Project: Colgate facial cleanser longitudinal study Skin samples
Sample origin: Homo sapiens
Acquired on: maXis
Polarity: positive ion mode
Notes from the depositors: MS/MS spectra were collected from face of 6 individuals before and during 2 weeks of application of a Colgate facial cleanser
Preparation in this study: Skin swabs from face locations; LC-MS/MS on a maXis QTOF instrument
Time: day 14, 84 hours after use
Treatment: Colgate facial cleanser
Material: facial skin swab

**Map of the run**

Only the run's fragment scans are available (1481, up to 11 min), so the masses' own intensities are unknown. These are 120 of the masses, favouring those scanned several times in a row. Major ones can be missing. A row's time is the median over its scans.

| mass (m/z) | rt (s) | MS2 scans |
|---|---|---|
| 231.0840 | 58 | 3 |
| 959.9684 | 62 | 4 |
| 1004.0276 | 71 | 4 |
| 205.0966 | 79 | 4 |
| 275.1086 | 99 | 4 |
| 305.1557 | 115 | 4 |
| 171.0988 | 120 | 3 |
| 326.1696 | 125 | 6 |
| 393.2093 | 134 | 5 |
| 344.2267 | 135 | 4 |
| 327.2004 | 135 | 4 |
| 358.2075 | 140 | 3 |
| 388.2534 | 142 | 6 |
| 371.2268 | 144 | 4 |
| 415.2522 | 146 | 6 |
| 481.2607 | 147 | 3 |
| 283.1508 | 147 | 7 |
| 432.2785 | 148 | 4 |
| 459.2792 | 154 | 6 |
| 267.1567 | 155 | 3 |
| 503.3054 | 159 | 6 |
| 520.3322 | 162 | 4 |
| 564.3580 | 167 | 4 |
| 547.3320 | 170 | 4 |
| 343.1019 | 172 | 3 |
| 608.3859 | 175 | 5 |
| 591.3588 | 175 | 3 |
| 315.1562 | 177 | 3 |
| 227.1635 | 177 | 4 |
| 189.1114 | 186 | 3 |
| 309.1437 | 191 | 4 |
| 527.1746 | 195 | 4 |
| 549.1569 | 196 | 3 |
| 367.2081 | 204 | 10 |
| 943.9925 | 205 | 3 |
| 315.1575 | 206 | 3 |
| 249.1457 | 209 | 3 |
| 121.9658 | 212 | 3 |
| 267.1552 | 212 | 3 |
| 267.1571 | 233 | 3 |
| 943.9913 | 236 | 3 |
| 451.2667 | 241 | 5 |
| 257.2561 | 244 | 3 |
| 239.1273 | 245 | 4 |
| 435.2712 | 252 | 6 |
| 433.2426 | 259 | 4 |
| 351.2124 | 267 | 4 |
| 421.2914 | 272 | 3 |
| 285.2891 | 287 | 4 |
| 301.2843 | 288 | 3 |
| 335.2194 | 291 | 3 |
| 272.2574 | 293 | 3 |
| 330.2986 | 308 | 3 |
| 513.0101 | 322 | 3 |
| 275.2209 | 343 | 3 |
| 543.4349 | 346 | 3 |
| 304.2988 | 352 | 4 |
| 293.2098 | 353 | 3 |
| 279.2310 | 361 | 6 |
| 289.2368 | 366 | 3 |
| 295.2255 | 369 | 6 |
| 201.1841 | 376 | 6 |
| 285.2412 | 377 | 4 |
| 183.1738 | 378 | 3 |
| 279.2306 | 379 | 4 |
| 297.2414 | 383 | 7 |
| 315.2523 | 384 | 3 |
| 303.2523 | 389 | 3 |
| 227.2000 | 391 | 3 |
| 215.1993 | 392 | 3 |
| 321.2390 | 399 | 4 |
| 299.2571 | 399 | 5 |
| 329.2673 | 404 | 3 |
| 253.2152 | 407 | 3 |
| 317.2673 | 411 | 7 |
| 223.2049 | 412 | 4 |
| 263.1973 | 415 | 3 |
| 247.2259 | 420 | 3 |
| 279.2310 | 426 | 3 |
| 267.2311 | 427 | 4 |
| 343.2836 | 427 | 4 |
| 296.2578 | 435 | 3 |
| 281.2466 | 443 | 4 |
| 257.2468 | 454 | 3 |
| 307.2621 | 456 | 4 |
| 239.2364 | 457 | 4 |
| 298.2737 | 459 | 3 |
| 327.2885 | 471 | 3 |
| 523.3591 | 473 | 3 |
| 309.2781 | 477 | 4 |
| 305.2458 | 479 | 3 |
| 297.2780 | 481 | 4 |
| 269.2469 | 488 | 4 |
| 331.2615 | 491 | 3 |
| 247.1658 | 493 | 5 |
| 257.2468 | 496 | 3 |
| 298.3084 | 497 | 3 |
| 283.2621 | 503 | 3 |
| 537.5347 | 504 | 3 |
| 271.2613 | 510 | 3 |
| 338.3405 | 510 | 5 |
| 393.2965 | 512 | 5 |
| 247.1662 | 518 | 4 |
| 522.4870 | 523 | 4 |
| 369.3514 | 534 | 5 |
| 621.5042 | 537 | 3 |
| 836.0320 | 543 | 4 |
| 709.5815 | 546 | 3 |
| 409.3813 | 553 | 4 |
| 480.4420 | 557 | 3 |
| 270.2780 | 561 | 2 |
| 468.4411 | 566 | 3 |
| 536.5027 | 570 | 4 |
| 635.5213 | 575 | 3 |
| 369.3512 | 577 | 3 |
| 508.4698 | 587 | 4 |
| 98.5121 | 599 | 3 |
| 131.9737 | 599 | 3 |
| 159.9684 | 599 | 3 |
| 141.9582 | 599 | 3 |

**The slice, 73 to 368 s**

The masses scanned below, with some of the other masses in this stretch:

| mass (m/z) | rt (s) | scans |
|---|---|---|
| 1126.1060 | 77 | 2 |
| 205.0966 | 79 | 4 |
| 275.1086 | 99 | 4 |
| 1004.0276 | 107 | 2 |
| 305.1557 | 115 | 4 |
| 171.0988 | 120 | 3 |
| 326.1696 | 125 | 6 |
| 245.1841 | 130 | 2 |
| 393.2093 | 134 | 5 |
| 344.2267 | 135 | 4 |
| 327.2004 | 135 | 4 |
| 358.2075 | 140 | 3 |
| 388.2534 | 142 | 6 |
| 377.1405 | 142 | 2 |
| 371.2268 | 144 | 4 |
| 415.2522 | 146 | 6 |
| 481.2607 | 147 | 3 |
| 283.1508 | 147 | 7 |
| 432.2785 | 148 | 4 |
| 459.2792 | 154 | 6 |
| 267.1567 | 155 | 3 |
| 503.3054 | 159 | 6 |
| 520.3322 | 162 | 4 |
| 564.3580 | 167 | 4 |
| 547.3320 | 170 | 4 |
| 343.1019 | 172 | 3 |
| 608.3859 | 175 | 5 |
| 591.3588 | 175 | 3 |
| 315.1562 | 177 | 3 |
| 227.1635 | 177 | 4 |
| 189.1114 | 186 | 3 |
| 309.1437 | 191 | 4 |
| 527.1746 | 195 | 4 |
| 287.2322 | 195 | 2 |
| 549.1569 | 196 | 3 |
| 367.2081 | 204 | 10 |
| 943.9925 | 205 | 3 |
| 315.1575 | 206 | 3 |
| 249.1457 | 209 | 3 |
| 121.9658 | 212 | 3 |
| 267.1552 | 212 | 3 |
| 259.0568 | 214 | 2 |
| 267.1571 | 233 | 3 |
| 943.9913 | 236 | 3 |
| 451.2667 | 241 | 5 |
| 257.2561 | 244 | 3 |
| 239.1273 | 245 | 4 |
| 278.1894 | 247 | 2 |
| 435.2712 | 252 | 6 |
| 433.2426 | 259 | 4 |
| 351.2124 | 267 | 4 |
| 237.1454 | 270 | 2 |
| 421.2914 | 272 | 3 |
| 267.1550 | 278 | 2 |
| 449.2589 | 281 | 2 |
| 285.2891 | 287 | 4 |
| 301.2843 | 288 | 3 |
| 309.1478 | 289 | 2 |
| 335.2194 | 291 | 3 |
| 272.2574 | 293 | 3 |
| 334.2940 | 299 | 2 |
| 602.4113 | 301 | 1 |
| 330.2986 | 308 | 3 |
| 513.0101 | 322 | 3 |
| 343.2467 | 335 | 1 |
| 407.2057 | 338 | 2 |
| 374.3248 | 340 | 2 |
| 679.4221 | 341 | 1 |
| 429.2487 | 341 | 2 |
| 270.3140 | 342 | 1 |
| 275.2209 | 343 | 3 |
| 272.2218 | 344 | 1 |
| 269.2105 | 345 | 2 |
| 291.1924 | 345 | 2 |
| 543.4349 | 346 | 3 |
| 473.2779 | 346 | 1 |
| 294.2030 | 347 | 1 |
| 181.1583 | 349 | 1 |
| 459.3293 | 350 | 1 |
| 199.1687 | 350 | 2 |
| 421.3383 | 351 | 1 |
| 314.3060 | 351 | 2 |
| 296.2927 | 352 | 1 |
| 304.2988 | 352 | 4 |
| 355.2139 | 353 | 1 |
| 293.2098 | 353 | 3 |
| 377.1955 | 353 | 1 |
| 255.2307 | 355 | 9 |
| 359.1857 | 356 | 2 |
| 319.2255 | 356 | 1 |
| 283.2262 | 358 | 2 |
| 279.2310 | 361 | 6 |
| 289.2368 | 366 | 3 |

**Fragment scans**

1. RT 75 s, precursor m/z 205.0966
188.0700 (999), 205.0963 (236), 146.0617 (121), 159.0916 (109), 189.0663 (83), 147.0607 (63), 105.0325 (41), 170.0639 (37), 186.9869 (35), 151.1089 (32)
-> Tryptophan, C11H12N2O2, [M+H]+, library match (level 2). SMILES NC(Cc1c[nH]c2ccccc12)C(=O)O Could also be O=C(O)CNCc1c[nH]c2ccccc12. Class: Organoheterocyclic compounds / Indoles and derivatives.

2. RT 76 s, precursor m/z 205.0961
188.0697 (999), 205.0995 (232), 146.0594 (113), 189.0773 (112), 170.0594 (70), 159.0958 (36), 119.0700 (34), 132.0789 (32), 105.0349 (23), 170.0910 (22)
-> Neutral formula C11H12N2O2 ([M+H]+); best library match Tryptophan, SMILES NC(Cc1c[nH]c2ccccc12)C(=O)O. The isomer O=C(O)CNCc1c[nH]c2ccccc12 fits about as well. Class: Indoles and derivatives.

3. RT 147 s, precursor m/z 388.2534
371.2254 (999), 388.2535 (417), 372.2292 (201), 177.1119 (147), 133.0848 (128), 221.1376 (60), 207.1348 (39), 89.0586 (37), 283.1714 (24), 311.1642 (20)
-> Ion formula C16H38NO9+; adduct and structure open. This ion alone may not settle the call. Confidence 0.91.

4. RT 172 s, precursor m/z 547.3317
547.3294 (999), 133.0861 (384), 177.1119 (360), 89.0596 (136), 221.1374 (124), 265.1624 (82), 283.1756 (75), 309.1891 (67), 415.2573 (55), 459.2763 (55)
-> Ion formula C24H51O13+; adduct and structure open. Confidence 0.99. Class: Organooxygen compounds.

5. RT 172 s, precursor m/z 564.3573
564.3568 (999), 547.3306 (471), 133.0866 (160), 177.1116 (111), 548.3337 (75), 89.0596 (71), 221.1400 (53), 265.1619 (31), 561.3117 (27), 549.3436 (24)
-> Neutral losses: NH3 to 547.3306. Fragments: 547.3306 C24H51O13+, 177.1116 C8H17O4+, 133.0866 C6H13O3+. Likely dodecaethylene glycol, OCCOCCOCCOCCOCCOCCOCCOCCOCCOCCOCCOCCO (C24H50O13, [M+NH4]+). Confidence 0.80. Class: Organooxygen compounds.
Chance of each structure for C24H50O13 [M+NH4]+:
  dodecaethylene glycol, OCCOCCOCCOCCOCCOCCOCCOCCOCCOCCOCCOCCO, p=80%
  none of these, p=20%

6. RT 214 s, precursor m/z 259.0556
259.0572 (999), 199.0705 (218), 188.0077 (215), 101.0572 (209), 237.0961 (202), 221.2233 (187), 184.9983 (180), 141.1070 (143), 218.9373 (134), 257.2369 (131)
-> Tentative composition C12H12NaO5+. This ion alone may not settle the call.

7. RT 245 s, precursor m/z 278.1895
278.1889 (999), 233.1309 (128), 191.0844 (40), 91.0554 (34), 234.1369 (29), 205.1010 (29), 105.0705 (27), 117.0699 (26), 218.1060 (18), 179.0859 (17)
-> Ion formula C20H24N+; adduct and structure open. Confidence 1.00. Class: Dibenzocycloheptenes.

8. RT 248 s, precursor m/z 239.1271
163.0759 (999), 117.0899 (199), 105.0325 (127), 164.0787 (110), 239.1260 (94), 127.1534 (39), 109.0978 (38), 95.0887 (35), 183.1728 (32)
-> Fragment formulas: 163.0759 C10H11O2+, 117.0899 C6H13O2+. C13H19O4+; most likely C13H18O4 as [M+H]+. No structure assigned. Confidence 0.98. Class: Benzene and substituted derivatives.

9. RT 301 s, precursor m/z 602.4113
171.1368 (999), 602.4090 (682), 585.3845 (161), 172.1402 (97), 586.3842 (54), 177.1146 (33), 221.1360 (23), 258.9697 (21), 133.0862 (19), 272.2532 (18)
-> C28H60NO12+; most likely C28H56O12 as [M+NH4]+. No structure assigned. Confidence 0.96.

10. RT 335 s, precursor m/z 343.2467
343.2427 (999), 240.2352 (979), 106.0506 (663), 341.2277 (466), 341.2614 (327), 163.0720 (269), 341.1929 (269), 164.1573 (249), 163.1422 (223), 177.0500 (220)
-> Formula: undetermined. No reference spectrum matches.

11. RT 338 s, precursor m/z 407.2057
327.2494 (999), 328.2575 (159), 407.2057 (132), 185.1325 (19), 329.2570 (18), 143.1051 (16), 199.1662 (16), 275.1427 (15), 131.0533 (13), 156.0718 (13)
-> C17H36NaO7S+; most likely C17H36O7S as [M+Na]+. No structure assigned. Confidence 0.93. Class: Organic sulfuric acids and derivatives.
Chance of each structure for C17H36O7S [M+Na]+:
  2-[2-(2-undecoxyethoxy)ethoxy]ethyl hydrogen sulfate, CCCCCCCCCCCOCCOCCOCCOS(=O)(=O)O, p=46%
  none of these, p=54%

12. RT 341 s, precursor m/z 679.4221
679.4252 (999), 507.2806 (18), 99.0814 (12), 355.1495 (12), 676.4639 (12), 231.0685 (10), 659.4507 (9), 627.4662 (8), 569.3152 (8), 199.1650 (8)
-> Tentative composition C32H64NaO13+. This ion alone may not settle the call.

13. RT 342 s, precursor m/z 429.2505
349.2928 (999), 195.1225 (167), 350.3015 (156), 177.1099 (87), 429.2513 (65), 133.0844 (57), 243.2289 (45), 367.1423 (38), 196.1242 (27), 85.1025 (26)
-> Neutral losses: SO3 to 349.2928. Tentative composition C19H41O8S+. This ion alone may not settle the call. Confidence 0.70.

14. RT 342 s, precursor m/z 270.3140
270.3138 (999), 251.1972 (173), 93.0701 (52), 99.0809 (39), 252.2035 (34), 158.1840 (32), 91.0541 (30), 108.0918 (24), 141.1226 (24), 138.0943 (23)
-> Tentative composition C18H40N+. This scan alone may not settle the call.

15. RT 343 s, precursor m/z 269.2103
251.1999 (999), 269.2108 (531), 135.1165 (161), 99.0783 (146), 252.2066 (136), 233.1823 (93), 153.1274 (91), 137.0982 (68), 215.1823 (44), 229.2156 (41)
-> Ion formula C16H29O3+; adduct and structure open. Confidence 0.98.

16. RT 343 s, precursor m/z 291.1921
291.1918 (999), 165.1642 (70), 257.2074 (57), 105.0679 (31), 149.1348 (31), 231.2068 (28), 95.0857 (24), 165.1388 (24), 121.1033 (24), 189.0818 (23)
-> Tentative composition C16H28NaO3+. This ion alone may not settle the call.

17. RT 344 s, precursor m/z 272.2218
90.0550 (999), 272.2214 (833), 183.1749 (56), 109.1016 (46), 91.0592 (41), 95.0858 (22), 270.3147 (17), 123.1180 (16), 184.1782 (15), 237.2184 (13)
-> Fragment formulas: 183.1749 C12H23O+, 109.1016 C8H13+, 90.0550 C3H8NO2+. Likely 2-(dodecanoylamino)propanoic acid, CCCCCCCCCCCC(=O)NC(C)C(=O)O or a close isomer (C15H29NO3, [M+H]+). Confidence 0.82. Class: Carboxylic acids and derivatives.
Chance of each structure for C15H29NO3 [M+H]+:
  2-(dodecanoylamino)propanoic acid, CCCCCCCCCCCC(=O)NC(C)C(=O)O, p=41%
  N-Dodecanoyl-N-methylglycine, CCCCCCCCCCCC(=O)N(C)CC(=O)O, p=17%
  none of these, p=42%

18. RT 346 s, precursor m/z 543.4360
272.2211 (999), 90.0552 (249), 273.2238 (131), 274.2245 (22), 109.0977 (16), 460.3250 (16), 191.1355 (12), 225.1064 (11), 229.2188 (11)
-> Elutes with scan 17, and the two masses fit one molecule, C15H29NO3, as [M+H]+ there and [2M+H]+ here. So this ion is probably C30H59N2O6+.

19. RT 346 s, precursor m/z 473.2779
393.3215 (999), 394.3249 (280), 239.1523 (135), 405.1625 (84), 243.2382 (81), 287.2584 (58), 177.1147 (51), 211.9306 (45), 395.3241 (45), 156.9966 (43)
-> Neutral losses: SO3 to 393.3215. Tentative composition C21H45O9S+. This ion alone may not settle the call. Confidence 0.73.

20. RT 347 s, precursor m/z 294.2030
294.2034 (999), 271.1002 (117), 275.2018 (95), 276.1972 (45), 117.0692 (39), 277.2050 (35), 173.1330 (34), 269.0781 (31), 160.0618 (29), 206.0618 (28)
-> Comes out with scan 17, and together they fit one molecule, C15H29NO3, as [M+H]+ there and [M+Na]+ here. That would make the ion C15H29NNaO3+.

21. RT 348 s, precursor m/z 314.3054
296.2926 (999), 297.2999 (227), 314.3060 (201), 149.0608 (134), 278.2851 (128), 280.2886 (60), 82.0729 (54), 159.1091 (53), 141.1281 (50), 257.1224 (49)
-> Neutral losses: 2 H2O to 278.2851. Ion formula C19H40NO2+; adduct and structure open. This scan alone may not settle the call. Confidence 0.91.

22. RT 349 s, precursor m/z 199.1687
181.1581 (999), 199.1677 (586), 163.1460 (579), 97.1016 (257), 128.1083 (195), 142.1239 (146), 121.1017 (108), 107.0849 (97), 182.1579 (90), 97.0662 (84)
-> Neutral losses: H2O to 181.1581. C12H23O2+; most likely C12H22O2 as [M+H]+. No structure assigned. Confidence 0.81. Class: Lactones. This scan alone may not settle the call.
Chance of each structure for C12H22O2 [M+H]+:
  5-Dodecanolide, CCCCCCCC1CCCC(=O)O1, p=23%
  gamma-Dodecalactone, CCCCCCCCC1CCC(=O)O1, p=10%
  7-Hexyloxepan-2-one, CCCCCCC1CCCCC(=O)O1, p=7%
  10-Methylundecan-4-olide, CC(C)CCCCCC1CCC(=O)O1, p=4%
  none of these, p=56%

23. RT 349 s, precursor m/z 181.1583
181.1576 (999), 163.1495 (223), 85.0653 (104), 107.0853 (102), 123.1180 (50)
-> Elutes with scan 22, and together they fit one molecule, C12H22O2, as [M+H]+ there and [M+H-H2O]+ here. The ion is then C12H21O+.

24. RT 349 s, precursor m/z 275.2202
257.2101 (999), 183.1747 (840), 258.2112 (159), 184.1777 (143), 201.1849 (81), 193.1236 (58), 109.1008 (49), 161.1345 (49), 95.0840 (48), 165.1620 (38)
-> Neutral losses: H2O to 257.2101. Lipid MG 12:0 (C15H30O4, [M+H]+); chains and positions are not fixed. This scan alone may not settle the call. Confidence 0.93.

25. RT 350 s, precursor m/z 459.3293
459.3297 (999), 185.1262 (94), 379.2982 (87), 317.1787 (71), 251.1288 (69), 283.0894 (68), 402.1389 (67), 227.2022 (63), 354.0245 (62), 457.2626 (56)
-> Tentative composition C23H48NaO7+. This ion alone may not settle the call.

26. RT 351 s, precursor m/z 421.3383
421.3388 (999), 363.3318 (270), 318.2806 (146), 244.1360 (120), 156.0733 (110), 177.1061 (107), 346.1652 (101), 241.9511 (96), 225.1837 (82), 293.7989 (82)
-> Tentative composition C23H46N2NaO3+. This scan alone may not settle the call.

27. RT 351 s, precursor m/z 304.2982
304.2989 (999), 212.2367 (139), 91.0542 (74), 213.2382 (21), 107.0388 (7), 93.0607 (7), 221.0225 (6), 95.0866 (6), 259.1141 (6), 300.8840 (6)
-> Benzododecinium, CCCCCCCCCCCC[N+](C)(C)Cc1ccccc1 or a close isomer (C21H38N, [M]+). Confidence 0.95. Class: Benzene and substituted derivatives.

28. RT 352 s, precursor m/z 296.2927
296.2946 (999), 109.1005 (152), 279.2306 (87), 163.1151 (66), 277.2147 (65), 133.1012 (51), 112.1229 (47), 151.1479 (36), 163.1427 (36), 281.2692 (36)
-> Tentative composition C19H38NO+. This scan alone may not settle the call.

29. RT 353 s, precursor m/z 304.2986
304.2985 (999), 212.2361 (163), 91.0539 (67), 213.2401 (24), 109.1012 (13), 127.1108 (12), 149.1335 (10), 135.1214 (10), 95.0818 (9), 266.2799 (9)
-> Ion formula C21H38N+; adduct and structure open. This scan alone may not settle the call. Confidence 0.97.

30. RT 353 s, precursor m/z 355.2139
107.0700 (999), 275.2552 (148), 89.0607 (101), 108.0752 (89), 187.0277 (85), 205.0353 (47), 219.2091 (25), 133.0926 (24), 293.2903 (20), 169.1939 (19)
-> Likely 2-(2-dodecoxyethoxy)ethyl hydrogen sulfate, CCCCCCCCCCCCOCCOCCOS(=O)(=O)O or a close isomer (C16H34O6S, [M+H]+). Confidence 0.74. Class: Organic sulfuric acids and derivatives.

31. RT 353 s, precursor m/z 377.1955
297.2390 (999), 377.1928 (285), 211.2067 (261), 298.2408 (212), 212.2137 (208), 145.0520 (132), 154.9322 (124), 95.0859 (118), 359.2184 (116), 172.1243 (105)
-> Comes out with scan 30, and together they fit one molecule, C16H34O6S, as [M+H]+ there and [M+Na]+ here. The ion is then C16H34NaO6S+.
Chance of each structure for C16H34O6S [M+Na]+:
  2-(2-dodecoxyethoxy)ethyl hydrogen sulfate, CCCCCCCCCCCCOCCOCCOS(=O)(=O)O, p=38%
  none of these, p=62%

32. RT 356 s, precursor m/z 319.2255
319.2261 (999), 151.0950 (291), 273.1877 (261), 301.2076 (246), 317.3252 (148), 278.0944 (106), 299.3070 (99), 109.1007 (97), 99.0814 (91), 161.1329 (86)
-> Ion formula C20H31O3+; adduct and structure open. This scan alone may not settle the call.

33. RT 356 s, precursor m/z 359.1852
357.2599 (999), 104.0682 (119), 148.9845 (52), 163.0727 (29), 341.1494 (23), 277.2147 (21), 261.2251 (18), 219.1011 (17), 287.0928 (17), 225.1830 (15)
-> Tentative composition C16H32NaO5S+. This scan alone may not settle the call. Much of the strong signal is not assigned to this ion.

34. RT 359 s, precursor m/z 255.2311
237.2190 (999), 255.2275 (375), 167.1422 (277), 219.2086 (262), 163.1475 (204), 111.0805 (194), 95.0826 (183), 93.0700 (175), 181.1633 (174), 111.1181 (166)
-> Ion formula C16H31O2+; adduct and structure open. Confidence 1.00.

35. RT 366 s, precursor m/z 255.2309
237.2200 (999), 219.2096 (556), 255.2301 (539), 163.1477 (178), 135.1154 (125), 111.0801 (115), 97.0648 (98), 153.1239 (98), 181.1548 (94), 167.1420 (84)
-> Fragments: 237.2200 C16H29O+, 219.2096 C16H27+. Ion formula C16H31O2+; adduct and structure open. Confidence 1.00.

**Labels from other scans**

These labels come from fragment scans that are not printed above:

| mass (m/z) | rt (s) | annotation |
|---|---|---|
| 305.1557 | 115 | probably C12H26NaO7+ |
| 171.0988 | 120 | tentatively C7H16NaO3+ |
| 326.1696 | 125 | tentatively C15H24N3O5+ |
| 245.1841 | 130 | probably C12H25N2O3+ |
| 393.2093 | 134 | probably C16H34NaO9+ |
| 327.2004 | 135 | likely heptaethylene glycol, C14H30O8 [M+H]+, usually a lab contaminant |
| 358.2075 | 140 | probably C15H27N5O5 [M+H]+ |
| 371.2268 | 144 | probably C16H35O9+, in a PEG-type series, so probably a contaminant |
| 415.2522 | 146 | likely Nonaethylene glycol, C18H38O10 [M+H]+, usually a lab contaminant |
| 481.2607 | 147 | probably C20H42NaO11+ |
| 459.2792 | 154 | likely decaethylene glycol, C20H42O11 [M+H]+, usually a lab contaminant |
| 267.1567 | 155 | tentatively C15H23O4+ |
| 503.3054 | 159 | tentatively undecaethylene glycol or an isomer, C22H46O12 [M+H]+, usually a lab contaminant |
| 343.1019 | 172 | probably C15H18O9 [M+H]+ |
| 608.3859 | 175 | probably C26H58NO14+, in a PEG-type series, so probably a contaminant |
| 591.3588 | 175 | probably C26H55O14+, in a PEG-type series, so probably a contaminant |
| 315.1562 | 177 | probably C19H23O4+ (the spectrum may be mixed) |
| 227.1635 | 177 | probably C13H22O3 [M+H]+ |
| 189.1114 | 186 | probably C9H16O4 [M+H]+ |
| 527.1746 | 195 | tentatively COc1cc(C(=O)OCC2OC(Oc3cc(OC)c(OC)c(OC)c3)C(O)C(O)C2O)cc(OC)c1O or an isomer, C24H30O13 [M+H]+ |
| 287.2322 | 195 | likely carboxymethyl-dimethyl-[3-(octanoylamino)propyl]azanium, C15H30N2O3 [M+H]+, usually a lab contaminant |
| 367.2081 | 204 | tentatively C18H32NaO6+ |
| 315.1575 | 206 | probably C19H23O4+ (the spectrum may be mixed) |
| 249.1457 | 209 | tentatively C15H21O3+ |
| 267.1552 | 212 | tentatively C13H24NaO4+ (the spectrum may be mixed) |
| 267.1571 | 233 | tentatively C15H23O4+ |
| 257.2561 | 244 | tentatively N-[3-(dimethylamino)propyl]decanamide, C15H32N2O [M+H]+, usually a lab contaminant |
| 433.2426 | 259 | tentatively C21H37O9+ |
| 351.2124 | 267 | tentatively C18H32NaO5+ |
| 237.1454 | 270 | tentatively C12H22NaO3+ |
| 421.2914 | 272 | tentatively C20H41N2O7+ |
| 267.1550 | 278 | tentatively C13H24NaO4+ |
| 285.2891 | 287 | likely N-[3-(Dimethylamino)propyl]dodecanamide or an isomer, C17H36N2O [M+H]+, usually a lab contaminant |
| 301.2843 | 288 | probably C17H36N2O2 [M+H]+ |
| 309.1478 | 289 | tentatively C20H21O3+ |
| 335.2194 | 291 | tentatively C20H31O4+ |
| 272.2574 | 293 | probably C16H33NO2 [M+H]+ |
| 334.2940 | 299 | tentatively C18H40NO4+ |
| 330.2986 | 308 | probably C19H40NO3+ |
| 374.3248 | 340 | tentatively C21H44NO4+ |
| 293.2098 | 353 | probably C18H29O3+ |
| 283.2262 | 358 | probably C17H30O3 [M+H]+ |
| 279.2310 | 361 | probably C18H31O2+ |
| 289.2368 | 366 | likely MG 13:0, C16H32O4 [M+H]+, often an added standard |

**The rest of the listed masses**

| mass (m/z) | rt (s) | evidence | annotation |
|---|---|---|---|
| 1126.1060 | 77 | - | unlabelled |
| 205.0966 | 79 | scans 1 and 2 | putatively Tryptophan or an isomer, C11H12N2O2 [M+H]+ |
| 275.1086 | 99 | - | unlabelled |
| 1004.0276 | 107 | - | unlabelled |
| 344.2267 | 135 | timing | probably [M+NH4]+ of the molecule that gives 327.2004 (likely heptaethylene glycol), usually a lab contaminant |
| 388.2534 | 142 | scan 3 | probably C16H38NO9+ |
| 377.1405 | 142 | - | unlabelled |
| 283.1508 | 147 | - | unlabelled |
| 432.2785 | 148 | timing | probably [M+NH4]+ of the molecule that gives 415.2522 (likely Nonaethylene glycol), usually a lab contaminant |
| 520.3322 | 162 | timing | probably [M+NH4]+ of the molecule that gives 503.3054 (tentatively undecaethylene glycol or an isomer), usually a lab contaminant |
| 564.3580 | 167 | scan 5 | likely dodecaethylene glycol, C24H50O13 [M+NH4]+, usually a lab contaminant |
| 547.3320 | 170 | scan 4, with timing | probably [M+H]+ of the molecule that gives 564.3580 (likely dodecaethylene glycol), usually a lab contaminant |
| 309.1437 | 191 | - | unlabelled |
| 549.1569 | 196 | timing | probably [M+Na]+ of the molecule that gives 527.1746 (C24H30O13) |
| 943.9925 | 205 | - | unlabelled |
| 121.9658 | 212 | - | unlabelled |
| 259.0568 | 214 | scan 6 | tentatively C12H12NaO5+ |
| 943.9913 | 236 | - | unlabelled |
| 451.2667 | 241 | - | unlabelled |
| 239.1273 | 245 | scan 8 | probably C13H18O4 [M+H]+ |
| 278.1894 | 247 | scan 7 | C20H24N+ |
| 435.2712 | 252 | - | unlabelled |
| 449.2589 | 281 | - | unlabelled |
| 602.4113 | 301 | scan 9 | probably C28H56O12 [M+NH4]+ |
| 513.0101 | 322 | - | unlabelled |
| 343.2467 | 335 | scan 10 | unlabelled |
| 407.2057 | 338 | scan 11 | probably C17H36O7S [M+Na]+ |
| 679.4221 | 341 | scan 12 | tentatively C32H64NaO13+ |
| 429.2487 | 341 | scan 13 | tentatively C19H41O8S+ |
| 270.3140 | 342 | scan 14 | tentatively C18H40N+ |
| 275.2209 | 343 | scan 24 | likely MG 12:0, C15H30O4 [M+H]+ |
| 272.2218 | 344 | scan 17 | likely 2-(dodecanoylamino)propanoic acid or an isomer, C15H29NO3 [M+H]+ |
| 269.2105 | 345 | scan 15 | C16H29O3+ |
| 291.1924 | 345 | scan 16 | tentatively C16H28NaO3+ |
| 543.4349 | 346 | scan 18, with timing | probably [2M+H]+ of the molecule that gives 272.2218 (likely 2-(dodecanoylamino)propanoic acid or an isomer) |
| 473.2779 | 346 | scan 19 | tentatively C21H45O9S+ |
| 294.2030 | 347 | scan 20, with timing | probably [M+Na]+ of the molecule that gives 272.2218 (likely 2-(dodecanoylamino)propanoic acid or an isomer) |
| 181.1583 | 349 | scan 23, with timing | probably [M+H-H2O]+ of the molecule that gives 199.1687 (C12H22O2) |
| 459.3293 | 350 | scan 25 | tentatively C23H48NaO7+ |
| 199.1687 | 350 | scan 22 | probably C12H22O2 [M+H]+ |
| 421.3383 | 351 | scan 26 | tentatively C23H46N2NaO3+ |
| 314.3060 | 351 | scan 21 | probably C19H40NO2+ |
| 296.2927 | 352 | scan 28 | tentatively C19H38NO+ |
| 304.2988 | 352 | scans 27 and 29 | Benzododecinium or an isomer, C21H38N [M]+, usually a lab contaminant |
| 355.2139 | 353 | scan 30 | likely 2-(2-dodecoxyethoxy)ethyl hydrogen sulfate or an isomer, C16H34O6S [M+H]+, usually a lab contaminant |
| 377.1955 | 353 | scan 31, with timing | probably [M+Na]+ of the molecule that gives 355.2139 (likely 2-(2-dodecoxyethoxy)ethyl hydrogen sulfate or an isomer), usually a lab contaminant |
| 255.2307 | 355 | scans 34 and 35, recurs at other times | C16H31O2+ (perhaps background, or a peak's tail) |
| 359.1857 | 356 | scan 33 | tentatively C16H32NaO5S+ (the spectrum may be mixed) |
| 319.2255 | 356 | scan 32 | probably C20H31O3+ |

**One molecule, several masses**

- At 135 s, 2 masses probably come from one molecule, likely heptaethylene glycol (C14H30O8), usually a lab contaminant: 327.2004 [M+H]+ and 344.2267 [M+NH4]+.
- At 146 s, 2 masses probably come from one molecule, likely Nonaethylene glycol (C18H38O10), usually a lab contaminant: 415.2522 [M+H]+ and 432.2785 [M+NH4]+.
- At 159 s, 2 masses probably come from one molecule, tentatively undecaethylene glycol or an isomer (C22H46O12), usually a lab contaminant: 503.3054 [M+H]+ and 520.3322 [M+NH4]+.
- At 167 s, 2 masses probably come from one molecule, likely dodecaethylene glycol (C24H50O13), usually a lab contaminant: 564.3580 [M+NH4]+ and 547.3320 [M+H]+.
- At 195 s, 2 masses probably come from one molecule, tentatively COc1cc(C(=O)OCC2OC(Oc3cc(OC)c(OC)c(OC)c3)C(O)C(O)C2O)cc(OC)c1O or an isomer (C24H30O13): 527.1746 [M+H]+ and 549.1569 [M+Na]+.
- At 344 s, 3 masses probably come from one molecule, likely 2-(dodecanoylamino)propanoic acid or an isomer (C15H29NO3): 272.2218 [M+H]+, 294.2030 [M+Na]+ and 543.4349 [2M+H]+.
- At 350 s, 2 masses probably come from one molecule, C12H22O2: 199.1687 [M+H]+ and 181.1583 [M+H-H2O]+.
- At 353 s, 2 masses probably come from one molecule, likely 2-(2-dodecoxyethoxy)ethyl hydrogen sulfate or an isomer (C16H34O6S), usually a lab contaminant: 355.2139 [M+H]+ and 377.1955 [M+Na]+.